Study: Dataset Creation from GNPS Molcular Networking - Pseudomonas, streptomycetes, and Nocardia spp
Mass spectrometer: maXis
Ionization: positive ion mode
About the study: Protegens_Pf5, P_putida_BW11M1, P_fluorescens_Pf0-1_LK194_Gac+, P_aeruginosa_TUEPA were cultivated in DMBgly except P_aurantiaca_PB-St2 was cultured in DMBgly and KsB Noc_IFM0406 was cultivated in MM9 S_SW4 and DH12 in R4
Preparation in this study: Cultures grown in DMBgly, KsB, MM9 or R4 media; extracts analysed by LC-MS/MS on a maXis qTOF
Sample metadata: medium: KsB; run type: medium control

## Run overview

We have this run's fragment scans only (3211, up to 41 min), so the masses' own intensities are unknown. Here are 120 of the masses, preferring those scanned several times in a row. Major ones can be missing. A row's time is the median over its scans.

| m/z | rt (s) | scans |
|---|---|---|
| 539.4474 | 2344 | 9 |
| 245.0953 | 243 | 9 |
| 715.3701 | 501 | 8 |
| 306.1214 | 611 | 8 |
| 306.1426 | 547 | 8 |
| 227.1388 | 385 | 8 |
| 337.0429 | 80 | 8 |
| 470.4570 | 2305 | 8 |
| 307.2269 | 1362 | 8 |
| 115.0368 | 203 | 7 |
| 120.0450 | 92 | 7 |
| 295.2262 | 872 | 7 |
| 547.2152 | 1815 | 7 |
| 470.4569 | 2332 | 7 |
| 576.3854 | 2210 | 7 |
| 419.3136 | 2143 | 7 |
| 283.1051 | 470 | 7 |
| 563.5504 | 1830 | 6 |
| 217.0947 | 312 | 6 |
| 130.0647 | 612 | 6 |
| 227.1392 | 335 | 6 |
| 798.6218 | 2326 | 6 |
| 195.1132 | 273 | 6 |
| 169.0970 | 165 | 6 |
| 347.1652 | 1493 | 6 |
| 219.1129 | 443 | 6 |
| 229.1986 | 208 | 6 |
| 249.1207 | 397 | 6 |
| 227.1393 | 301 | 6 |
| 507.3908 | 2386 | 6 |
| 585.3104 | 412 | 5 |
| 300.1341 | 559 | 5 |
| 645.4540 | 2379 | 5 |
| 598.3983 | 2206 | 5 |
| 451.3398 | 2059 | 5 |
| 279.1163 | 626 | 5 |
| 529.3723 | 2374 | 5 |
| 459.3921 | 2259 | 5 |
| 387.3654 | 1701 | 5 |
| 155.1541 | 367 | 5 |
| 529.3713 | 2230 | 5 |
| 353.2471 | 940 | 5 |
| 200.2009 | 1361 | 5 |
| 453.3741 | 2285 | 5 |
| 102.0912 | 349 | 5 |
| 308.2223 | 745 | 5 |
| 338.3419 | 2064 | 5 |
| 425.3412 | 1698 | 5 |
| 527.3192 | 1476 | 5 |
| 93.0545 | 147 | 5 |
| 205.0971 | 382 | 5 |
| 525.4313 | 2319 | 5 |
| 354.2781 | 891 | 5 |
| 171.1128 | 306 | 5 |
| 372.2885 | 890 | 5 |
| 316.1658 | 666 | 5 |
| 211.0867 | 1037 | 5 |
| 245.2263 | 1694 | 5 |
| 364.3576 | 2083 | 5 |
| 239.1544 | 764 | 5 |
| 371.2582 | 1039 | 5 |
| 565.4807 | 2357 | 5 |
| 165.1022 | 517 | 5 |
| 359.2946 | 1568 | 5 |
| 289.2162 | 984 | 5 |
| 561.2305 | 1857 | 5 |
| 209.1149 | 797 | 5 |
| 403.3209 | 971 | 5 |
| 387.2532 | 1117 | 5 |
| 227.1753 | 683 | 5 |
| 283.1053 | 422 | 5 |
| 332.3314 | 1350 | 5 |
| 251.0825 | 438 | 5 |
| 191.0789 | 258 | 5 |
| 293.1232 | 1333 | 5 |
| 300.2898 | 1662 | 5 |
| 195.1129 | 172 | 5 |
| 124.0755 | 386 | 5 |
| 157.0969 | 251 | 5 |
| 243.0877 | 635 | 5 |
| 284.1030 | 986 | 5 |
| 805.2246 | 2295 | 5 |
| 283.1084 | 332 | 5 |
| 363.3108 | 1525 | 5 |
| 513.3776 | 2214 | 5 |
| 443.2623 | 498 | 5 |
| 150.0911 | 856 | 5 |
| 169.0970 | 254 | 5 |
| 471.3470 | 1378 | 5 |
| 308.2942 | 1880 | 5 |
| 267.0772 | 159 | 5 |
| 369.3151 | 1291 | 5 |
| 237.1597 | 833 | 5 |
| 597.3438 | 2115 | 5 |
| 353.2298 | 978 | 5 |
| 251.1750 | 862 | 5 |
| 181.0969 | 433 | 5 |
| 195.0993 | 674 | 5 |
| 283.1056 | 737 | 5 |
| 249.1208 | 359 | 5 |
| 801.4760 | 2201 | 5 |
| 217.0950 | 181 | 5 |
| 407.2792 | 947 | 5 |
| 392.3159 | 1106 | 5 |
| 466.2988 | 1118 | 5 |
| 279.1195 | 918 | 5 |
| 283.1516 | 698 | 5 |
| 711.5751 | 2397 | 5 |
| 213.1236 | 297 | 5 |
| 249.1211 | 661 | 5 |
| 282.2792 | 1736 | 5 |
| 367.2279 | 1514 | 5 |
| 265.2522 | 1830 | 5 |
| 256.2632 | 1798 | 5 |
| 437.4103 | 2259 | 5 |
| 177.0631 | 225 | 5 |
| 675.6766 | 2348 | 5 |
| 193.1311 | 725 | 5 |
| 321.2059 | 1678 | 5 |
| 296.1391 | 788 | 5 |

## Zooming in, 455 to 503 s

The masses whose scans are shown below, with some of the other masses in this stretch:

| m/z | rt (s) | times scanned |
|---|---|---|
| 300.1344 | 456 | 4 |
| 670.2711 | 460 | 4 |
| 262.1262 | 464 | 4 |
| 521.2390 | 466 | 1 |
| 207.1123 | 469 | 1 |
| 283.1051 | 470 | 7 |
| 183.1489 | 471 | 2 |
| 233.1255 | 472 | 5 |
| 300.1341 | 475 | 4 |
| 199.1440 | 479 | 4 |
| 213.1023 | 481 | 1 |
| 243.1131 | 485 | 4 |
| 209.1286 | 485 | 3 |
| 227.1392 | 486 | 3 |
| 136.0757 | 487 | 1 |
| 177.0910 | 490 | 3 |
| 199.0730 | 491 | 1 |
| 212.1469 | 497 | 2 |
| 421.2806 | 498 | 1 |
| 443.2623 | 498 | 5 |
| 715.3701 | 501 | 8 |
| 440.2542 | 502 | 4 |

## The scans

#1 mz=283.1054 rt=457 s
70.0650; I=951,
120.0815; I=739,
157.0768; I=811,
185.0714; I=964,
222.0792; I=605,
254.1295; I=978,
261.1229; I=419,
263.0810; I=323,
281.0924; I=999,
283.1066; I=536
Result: Small ions: 157.0768 C10H9N2+, 120.0815 C8H10N+, 70.0650 C4H8N+. Formula: undetermined. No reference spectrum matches.

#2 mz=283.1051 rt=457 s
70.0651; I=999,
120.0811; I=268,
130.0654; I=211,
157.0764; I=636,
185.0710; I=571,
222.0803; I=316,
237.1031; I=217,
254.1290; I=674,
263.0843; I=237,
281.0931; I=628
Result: Small ions: 157.0764 C10H9N2+, 130.0654 C9H8N+, 120.0811 C8H10N+, 70.0651 C4H8N+. Formula: undetermined. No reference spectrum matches.

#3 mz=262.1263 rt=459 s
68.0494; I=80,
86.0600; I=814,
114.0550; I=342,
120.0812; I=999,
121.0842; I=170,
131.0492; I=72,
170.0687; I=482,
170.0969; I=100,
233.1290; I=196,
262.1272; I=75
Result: Small ions: 170.0969 C12H12N+, 120.0812 C8H10N+, 86.0600 C4H8NO+, 68.0494 C4H6N+. Formula: undetermined. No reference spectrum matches.

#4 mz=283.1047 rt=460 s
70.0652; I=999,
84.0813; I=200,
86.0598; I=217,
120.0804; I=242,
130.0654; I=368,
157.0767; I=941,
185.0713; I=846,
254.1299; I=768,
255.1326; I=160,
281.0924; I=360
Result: Small ions: 157.0767 C10H9N2+, 130.0654 C9H8N+, 120.0804 C8H10N+, 86.0598 C4H8NO+, 84.0813 C5H10N+, 70.0652 C4H8N+. Formula: undetermined. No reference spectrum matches.

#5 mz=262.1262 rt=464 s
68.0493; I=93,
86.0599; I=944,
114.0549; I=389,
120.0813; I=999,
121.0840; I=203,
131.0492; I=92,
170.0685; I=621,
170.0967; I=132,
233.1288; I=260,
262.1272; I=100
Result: Small ions: 170.0967 C12H12N+, 120.0813 C8H10N+, 86.0599 C4H8NO+, 68.0493 C4H6N+. Formula: undetermined. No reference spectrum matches.

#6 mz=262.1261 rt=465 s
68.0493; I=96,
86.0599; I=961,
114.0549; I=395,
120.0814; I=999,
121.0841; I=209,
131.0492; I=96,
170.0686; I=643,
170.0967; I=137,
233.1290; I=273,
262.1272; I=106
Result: Small ions: 170.0967 C12H12N+, 120.0814 C8H10N+, 86.0599 C4H8NO+, 68.0493 C4H6N+. Formula: undetermined. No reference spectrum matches.

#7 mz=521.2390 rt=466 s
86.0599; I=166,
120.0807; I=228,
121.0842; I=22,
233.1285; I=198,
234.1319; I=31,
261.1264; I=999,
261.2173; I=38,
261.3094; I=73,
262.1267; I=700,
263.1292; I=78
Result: The ion is C28H33N4O6+. Class: Carboxylic acids and derivatives.
Fragment ions:
261.1264 C17H15N3+•
233.1285 C13H17N2O2+
120.0807 C8H10N+
86.0599 C4H8NO+

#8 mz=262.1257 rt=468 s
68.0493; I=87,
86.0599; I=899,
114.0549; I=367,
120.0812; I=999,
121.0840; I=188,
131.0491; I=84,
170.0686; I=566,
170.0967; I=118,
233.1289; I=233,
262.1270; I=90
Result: Small ions: 170.0967 C12H12N+, 120.0812 C8H10N+, 86.0599 C4H8NO+, 68.0493 C4H6N+. Formula: undetermined. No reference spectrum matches.

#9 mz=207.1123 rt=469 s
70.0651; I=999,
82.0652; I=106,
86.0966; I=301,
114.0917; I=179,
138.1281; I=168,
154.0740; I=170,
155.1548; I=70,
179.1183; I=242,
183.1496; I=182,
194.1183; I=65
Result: C11H15N2O2+; most likely C11H14N2O2 as [M+H]+. No structure assigned.
Fragment ions:
179.1183 C10H15N2O+ (loss of CO)
154.0740 C7H10N2O2+•
114.0917 C6H12NO+ (loss of C5H3NO)
86.0966 C5H12N+
82.0652 C5H8N+
70.0651 C4H8N+

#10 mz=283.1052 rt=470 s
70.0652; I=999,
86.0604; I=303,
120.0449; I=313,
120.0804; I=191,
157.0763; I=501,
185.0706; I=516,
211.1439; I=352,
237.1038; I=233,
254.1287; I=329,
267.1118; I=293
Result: Best ion formula, uncertain: C14H16N2NaO3+.
Fragment ions:
185.0706 C11H9N2O+ (loss of C3H7NaO2)
157.0763 C10H9N2+
120.0804 C8H10N+
120.0449 C7H6NO+
86.0604 C4H8NO+
70.0652 C4H8N+
Structure candidates for C14H16N2O3 [M+Na]+, most likely first:
Phetharbital, CCC1(CC)C(=O)NC(=O)N(c2ccccc2)C1=O: 0.11
something else: 0.89

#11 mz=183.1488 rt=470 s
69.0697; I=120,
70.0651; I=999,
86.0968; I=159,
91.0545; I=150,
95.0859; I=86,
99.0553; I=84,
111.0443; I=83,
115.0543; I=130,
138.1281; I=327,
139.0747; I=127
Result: The ion is C10H19N2O+.
Fragment ions:
138.1281 C9H16N+ (loss of CH3NO)
99.0553 C4H7N2O+ (loss of C6H12)
95.0859 C7H11+ (loss of C3H8N2O)
91.0545 C7H7+
86.0968 C5H12N+ (loss of C5H7NO)
70.0651 C4H8N+
69.0697 C5H9+

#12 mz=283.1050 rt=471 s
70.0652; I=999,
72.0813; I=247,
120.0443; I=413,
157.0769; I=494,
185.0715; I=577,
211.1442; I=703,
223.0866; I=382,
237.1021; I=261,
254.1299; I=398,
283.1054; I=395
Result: Small ions: 157.0769 C10H9N2+, 72.0813 C4H10N+, 70.0652 C4H8N+. Formula: undetermined. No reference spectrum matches.

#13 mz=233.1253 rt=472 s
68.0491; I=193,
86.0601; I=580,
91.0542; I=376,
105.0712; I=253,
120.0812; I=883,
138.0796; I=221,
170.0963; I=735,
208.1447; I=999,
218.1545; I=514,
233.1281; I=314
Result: Small ions: 120.0812 C8H10N+, 91.0542 C7H7+, 86.0601 C4H8NO+, 68.0491 C4H6N+. Formula: undetermined. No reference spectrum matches.

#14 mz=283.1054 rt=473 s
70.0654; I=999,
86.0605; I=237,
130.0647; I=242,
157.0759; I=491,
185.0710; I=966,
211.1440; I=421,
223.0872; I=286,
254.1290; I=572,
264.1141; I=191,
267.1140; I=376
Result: Small ions: 157.0759 C10H9N2+, 130.0647 C9H8N+, 86.0605 C4H8NO+, 70.0654 C4H8N+. Formula: undetermined. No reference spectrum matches.

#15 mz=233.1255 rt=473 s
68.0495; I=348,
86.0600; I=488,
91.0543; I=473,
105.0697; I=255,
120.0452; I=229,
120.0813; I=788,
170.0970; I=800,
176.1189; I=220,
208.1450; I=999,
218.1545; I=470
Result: Best ion formula, uncertain: C13H17N2O2+.
Fragment ions:
170.0970 C12H12N+ (loss of CH5NO2)
120.0813 C8H10N+
120.0452 C7H6NO+
105.0697 C8H9+
91.0543 C7H7+
86.0600 C4H8NO+
68.0495 C4H6N+

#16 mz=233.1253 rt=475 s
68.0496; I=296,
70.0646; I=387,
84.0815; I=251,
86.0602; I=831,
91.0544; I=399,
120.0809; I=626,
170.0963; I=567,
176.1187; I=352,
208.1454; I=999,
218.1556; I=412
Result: Small ions: 120.0809 C8H10N+, 91.0544 C7H7+, 86.0602 C4H8NO+, 84.0815 C5H10N+, 70.0646 C4H8N+, 68.0496 C4H6N+. Formula: undetermined. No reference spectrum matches.

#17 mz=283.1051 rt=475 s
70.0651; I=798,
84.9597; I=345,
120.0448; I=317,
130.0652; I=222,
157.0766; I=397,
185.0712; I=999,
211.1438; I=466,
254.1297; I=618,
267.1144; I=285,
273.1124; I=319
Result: Small ions: 157.0766 C10H9N2+, 130.0652 C9H8N+, 70.0651 C4H8N+. Formula: undetermined. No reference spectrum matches.

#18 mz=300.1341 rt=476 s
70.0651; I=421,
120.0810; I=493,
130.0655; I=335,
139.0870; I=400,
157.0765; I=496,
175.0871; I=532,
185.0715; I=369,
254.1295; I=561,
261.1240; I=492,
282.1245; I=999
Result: [M+H]+ of C16H17N3O3; a weak lead is O=C1C2CC3(O)c4ccccc4NC3N2C(=O)C2CCCN12 or something close to it. Class: Indoles and derivatives.
Fragment ions:
282.1245 C16H16N3O2+ (loss of H2O)
261.1240 C14H17N2O3+ (loss of C2HN)
254.1295 C15H16N3O+ (loss of CH2O2)
185.0715 C11H9N2O+
175.0871 C10H11N2O+
157.0765 C10H9N2+
139.0870 C7H11N2O+
130.0655 C9H8N+
120.0810 C8H10N+
70.0651 C4H8N+
Structure candidates for C16H17N3O3 [M+H]+, most likely first:
O=C1C2CC3(O)c4ccccc4NC3N2C(=O)C2CCCN12: 0.42
something else: 0.58

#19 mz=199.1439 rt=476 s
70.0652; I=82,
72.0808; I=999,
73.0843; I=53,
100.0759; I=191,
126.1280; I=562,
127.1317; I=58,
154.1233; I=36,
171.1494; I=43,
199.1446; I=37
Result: C10H19N2O2+; most likely C10H18N2O2 as [M+H]+. No structure assigned. Class: Carboxylic acids and derivatives.
Fragment ions:
199.1446 precursor
171.1494 C9H19N2O+ (loss of CO)
126.1280 C8H16N+ (loss of C2H3NO2)
100.0759 C5H10NO+ (loss of C5H9NO)
72.0808 C4H10N+
70.0652 C4H8N+
Structure candidates for C10H18N2O2 [M+H]+, most likely first:
3,6-Diisopropylpiperazine-2,5-dione, CC(C)C1NC(=O)C(C(C)C)NC1=O: 0.51
something else: 0.49

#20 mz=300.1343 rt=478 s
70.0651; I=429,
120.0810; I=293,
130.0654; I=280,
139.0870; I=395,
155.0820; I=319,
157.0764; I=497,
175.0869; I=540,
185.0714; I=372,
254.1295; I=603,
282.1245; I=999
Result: [M+H]+ of C16H17N3O3; a weak lead is O=C1C2CC3(O)c4ccccc4NC3N2C(=O)C2CCCN12 or something close to it. Class: Indoles and derivatives.
Fragment ions:
282.1245 C16H16N3O2+ (loss of H2O)
254.1295 C15H16N3O+ (loss of CH2O2)
185.0714 C11H9N2O+
175.0869 C10H11N2O+
157.0764 C10H9N2+
155.0820 C7H11N2O2+
139.0870 C7H11N2O+
130.0654 C9H8N+
120.0810 C8H10N+
70.0651 C4H8N+
Structure candidates for C16H17N3O3 [M+H]+, most likely first:
O=C1C2CC3(O)c4ccccc4NC3N2C(=O)C2CCCN12: 0.43
something else: 0.57

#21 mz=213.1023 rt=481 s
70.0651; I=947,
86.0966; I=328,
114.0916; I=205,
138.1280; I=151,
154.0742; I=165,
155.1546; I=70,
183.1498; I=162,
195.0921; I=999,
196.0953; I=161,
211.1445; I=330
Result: C13H13N2O+; most likely C13H12N2O as [M+H]+. No structure assigned.
Fragment ions:
195.0921 C13H11N2+ (loss of H2O)
70.0651 C4H8N+
Structure candidates for C13H12N2O [M+H]+, most likely first:
Cordysinin C, CC(O)c1nccc2c1[nH]c1ccccc12: 0.23
2-(9H-beta-Carbolin-1-yl)ethanol, OCCc1nccc2c1[nH]c1ccccc12: 0.17
2-(1H-perimidin-2-yl)ethanol, OCCC1=Nc2cccc3cccc(c23)N1: 0.06
1-(1H-perimidin-2-yl)ethanol, CC(O)C1=Nc2cccc3cccc(c23)N1: 0.05
something else: 0.49

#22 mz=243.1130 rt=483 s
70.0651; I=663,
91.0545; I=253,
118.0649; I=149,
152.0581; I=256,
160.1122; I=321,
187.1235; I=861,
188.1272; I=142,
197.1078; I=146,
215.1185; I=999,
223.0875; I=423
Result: The ion is C14H15N2O2+. Class: Carboxylic acids and derivatives.
Fragment ions:
215.1185 C13H15N2O+ (loss of CO)
197.1078 C13H13N2+ (loss of CH2O2)
187.1235 C12H15N2+ (loss of C2O2)
160.1122 C11H14N+ (loss of C3HNO2)
152.0581 C7H8N2O2+•
118.0649 C8H8N+
91.0545 C7H7+
70.0651 C4H8N+

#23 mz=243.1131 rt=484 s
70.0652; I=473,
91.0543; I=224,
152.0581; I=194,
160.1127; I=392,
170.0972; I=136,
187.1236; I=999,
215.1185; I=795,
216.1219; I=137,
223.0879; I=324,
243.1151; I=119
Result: C14H15N2O2+; most likely C14H14N2O2 as [M+H]+. No structure assigned. Class: Carboxylic acids and derivatives.
Fragment ions:
243.1151 precursor
215.1185 C13H15N2O+ (loss of CO)
187.1236 C12H15N2+ (loss of C2O2)
170.0972 C12H12N+ (loss of C2H3NO2)
160.1127 C11H14N+ (loss of C3HNO2)
152.0581 C7H8N2O2+•
91.0543 C7H7+
70.0652 C4H8N+
Structure candidates, most likely first:
O=C1NC(=Cc2ccccc2)C(=O)N2CCCC12 as [M+H]+: 0.26
cyclo(-L-Phe-D-6-Hyp), O=C1C(Cc2ccccc2)N=C(O)C2(O)CCCN12 as [M+H-H2O]+: 0.10
O=C1NC(C(O)c2ccccc2)C(=O)N2CCCC12 as [M+H-H2O]+: 0.06
Penicillatide B, O=C1NC(O)(Cc2ccccc2)C(=O)N2CCCC12 as [M+H-H2O]+: 0.04
something else: 0.54

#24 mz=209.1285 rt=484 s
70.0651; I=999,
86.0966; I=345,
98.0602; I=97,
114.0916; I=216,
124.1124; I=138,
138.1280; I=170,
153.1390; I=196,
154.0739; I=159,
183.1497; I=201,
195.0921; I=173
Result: The ion is C11H17N2O2+.
Fragment ions:
154.0739 C7H10N2O2+•
153.1390 C9H17N2+ (loss of C2O2)
138.1280 C9H16N+ (loss of C2HNO2)
124.1124 C8H14N+ (loss of C3H3NO2)
114.0916 C6H12NO+ (loss of C5H5NO)
98.0602 C5H8NO+
86.0966 C5H12N+
70.0651 C4H8N+

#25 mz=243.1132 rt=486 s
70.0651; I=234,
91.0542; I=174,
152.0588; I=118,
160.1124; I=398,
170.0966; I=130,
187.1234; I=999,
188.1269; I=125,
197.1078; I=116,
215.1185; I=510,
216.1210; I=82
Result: The ion is C14H15N2O2+. This scan alone may not settle the call.
Fragment ions:
215.1185 C13H15N2O+ (loss of CO)
197.1078 C13H13N2+ (loss of CH2O2)
187.1234 C12H15N2+ (loss of C2O2)
170.0966 C12H12N+ (loss of C2H3NO2)
160.1124 C11H14N+ (loss of C3HNO2)
152.0588 C7H8N2O2+•
91.0542 C7H7+
70.0651 C4H8N+
Structure candidates, most likely first:
cyclo(6,7-en-Pro-Phe), O=C1NC(Cc2ccccc2)C(=O)N2CCC=C12 as [M+H]+: 0.12
Penicillatide B, O=C1NC(O)(Cc2ccccc2)C(=O)N2CCCC12 as [M+H-H2O]+: 0.03
something else: 0.85

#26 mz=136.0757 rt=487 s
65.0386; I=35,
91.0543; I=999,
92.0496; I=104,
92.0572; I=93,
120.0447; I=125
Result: The ion is C8H10NO+.
Fragment ions:
120.0447 C7H6NO+ (loss of CH4)
92.0496 C6H6N+ (loss of C2H4O)
91.0543 C7H7+ (loss of CH3NO)

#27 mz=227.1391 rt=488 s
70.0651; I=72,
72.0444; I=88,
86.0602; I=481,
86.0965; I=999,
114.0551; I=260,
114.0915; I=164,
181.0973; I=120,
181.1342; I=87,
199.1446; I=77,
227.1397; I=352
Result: C11H19N2O3+; most likely C11H18N2O3 as [M+H]+. No structure assigned. Class: Carboxylic acids and derivatives.
Fragment ions:
227.1397 precursor
199.1446 C10H19N2O2+ (loss of CO)
181.1342 C10H17N2O+ (loss of CH2O2)
181.0973 C9H13N2O2+ (loss of C2H6O)
114.0915 C6H12NO+
114.0551 C5H8NO2+
86.0965 C5H12N+
86.0602 C4H8NO+
72.0444 C3H6NO+
70.0651 C4H8N+
Structure candidates for C11H18N2O3 [M+H]+, most likely first:
CC(C)CC1NC(=O)C2C(O)CCN2C1=O: 0.07
cyclo(L-Leu-L-4-Hyp), CC(C)CC1NC(=O)C2CC(O)CN2C1=O: 0.06
CC(C)CC1N=C(O)C2CCC(O)N2C1=O: 0.04
something else: 0.83

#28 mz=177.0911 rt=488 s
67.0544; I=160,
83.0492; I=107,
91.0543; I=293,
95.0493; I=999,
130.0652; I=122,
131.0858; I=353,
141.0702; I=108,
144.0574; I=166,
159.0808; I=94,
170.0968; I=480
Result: C11H13O2+; most likely C11H12O2 as [M+H]+. No structure assigned.
Fragment ions:
159.0808 C11H11O+ (loss of H2O)
144.0574 C10H8O+•
141.0702 C11H9+ (loss of 2 H2O)
131.0858 C10H11+ (loss of CH2O2)
95.0493 C6H7O+ (loss of C5H6O)
91.0543 C7H7+ (loss of C4H6O2)
83.0492 C5H7O+ (loss of C6H6O)
67.0544 C5H7+

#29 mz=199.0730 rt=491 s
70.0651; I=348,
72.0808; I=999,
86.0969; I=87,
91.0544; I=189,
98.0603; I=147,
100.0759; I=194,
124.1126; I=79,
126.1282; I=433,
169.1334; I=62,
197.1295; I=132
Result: Appears at about the same time as scan 28, and the two masses fit one molecule, C11H12O2, as [M+H]+ there and [M+Na]+ here. Going by this scan only: Small ions: 100.0759 C5H10NO+, 98.0603 C5H8NO+, 91.0544 C7H7+, 72.0808 C4H10N+, 70.0651 C4H8N+. Formula: undetermined. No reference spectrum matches.

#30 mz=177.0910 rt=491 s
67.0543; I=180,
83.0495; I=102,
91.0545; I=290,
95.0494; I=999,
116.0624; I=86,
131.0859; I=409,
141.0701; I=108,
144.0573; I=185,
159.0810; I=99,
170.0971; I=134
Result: The ion is C11H13O2+.
Fragment ions:
159.0810 C11H11O+ (loss of H2O)
144.0573 C10H8O+•
141.0701 C11H9+ (loss of 2 H2O)
131.0859 C10H11+ (loss of CH2O2)
95.0494 C6H7O+ (loss of C5H6O)
91.0545 C7H7+ (loss of C4H6O2)
83.0495 C5H7O+ (loss of C6H6O)
67.0543 C5H7+

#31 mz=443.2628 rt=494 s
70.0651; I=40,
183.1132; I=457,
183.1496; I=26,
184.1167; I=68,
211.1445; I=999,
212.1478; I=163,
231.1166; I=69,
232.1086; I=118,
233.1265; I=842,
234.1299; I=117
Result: C22H36N4NaO4+; most likely C11H18N2O2 as [2M+Na]+. No structure assigned. This ion alone may not settle the call.
Fragment ions:
233.1265 C11H18N2NaO2+
232.1086 C12H14N3O2+
231.1166 C18H15+
211.1445 C11H19N2O2+
183.1132 C9H15N2O2+
70.0651 C4H8N+

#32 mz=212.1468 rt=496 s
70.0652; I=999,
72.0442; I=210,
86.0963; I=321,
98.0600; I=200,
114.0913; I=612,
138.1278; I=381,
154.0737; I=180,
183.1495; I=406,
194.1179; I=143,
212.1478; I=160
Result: Small ions: 138.1278 C9H16N+, 86.0963 C5H12N+, 70.0652 C4H8N+. Formula: undetermined. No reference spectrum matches.

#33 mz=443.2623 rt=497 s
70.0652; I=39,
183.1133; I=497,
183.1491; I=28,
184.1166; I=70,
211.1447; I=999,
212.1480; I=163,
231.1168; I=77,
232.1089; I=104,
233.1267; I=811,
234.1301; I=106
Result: Best ion formula, uncertain: C22H36N4NaO4+. This ion alone may not settle the call.
Fragment ions:
233.1267 C11H18N2NaO2+
232.1089 C12H14N3O2+
231.1168 C18H15+
211.1447 C11H19N2O2+
183.1133 C9H15N2O2+

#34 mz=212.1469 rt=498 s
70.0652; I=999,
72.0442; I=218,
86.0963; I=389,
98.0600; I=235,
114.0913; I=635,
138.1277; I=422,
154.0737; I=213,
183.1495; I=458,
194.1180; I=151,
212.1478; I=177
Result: Small ions: 138.1277 C9H16N+, 86.0963 C5H12N+, 70.0652 C4H8N+. Formula: undetermined. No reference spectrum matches.

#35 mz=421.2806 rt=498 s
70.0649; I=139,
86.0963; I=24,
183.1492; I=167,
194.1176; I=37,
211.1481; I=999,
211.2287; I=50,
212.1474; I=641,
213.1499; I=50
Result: Elutes with scan 31, and the two masses fit one molecule, C11H18N2O2, as [2M+Na]+ there and [2M+H]+ here. The ion is then C22H37N4O4+.
Fragment ions:
211.1481 C16H19+
183.1492 C10H19N2O+
70.0649 C4H8N+

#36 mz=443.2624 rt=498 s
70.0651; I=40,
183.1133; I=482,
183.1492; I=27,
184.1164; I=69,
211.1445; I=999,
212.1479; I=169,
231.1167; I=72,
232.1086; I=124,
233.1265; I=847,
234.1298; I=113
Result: C22H36N4NaO4+; most likely C11H18N2O2 as [2M+Na]+. No structure assigned. This ion alone may not settle the call.
Fragment ions:
233.1265 C11H18N2NaO2+
232.1086 C12H14N3O2+
231.1167 C18H15+
211.1445 C11H19N2O2+
183.1133 C9H15N2O2+
70.0651 C4H8N+

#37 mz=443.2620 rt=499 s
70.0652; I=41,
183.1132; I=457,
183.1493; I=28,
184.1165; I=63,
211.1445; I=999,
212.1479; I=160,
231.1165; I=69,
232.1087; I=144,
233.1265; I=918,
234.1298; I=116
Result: Best ion formula, uncertain: C22H36N4NaO4+. This ion alone may not settle the call.
Fragment ions:
233.1265 C11H18N2NaO2+
232.1087 C12H14N3O2+
231.1165 C18H15+
211.1445 C11H19N2O2+
183.1132 C9H15N2O2+
70.0652 C4H8N+

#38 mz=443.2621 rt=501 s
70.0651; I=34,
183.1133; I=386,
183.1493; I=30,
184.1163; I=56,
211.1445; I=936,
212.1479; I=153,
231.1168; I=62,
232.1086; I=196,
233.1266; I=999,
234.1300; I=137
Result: [2M+Na]+ of C11H18N2O2; a weak lead is Cyclo(proline-leucine), CC(C)CC1NC(=O)C2CCCN2C1=O or something close to it. This ion alone may not settle the call.
Fragment ions:
233.1266 C11H18N2NaO2+
232.1086 C12H14N3O2+
231.1168 C18H15+
211.1445 C11H19N2O2+
183.1133 C9H15N2O2+

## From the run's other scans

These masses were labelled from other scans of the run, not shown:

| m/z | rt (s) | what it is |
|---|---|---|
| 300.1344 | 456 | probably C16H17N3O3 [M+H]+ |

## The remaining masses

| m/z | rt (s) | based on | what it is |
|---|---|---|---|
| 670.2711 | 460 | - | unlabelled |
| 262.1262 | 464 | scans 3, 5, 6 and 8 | unlabelled |
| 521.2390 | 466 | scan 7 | C28H33N4O6+ |
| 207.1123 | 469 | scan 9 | probably C11H14N2O2 [M+H]+ |
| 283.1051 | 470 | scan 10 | tentatively C14H16N2NaO3+ |
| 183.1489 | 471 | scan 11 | C10H19N2O+ |
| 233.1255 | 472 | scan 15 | tentatively C13H17N2O2+ |
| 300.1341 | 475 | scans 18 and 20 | tentatively O=C1C2CC3(O)c4ccccc4NC3N2C(=O)C2CCCN12 or an isomer, C16H17N3O3 [M+H]+ |
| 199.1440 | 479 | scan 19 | probably C10H18N2O2 [M+H]+ |
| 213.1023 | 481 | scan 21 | probably C13H12N2O [M+H]+ |
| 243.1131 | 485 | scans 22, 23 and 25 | probably C14H14N2O2 [M+H]+ |
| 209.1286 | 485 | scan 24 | C11H17N2O2+ |
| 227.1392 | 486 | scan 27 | probably C11H18N2O3 [M+H]+ |
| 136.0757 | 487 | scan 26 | C8H10NO+ |
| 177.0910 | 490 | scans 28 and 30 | probably C11H12O2 [M+H]+ |
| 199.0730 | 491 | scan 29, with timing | probably [M+Na]+ of the molecule that gives 177.0910 (C11H12O2) |
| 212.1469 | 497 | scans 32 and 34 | unlabelled |
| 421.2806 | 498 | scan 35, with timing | probably [2M+H]+ of the molecule that gives 443.2623 (tentatively Cyclo(proline-leucine) or an isomer) |
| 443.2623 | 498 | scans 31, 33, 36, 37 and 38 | tentatively Cyclo(proline-leucine) or an isomer, C11H18N2O2 [2M+Na]+ |
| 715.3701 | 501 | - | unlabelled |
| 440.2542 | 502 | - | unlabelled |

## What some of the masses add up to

- At 490 s, 2 masses probably come from one molecule, C11H12O2: 177.0910 [M+H]+ and 199.0730 [M+Na]+.
- At 498 s, 2 masses probably come from one molecule, tentatively Cyclo(proline-leucine) or an isomer (C11H18N2O2): 443.2623 [2M+Na]+ and 421.2806 [2M+H]+.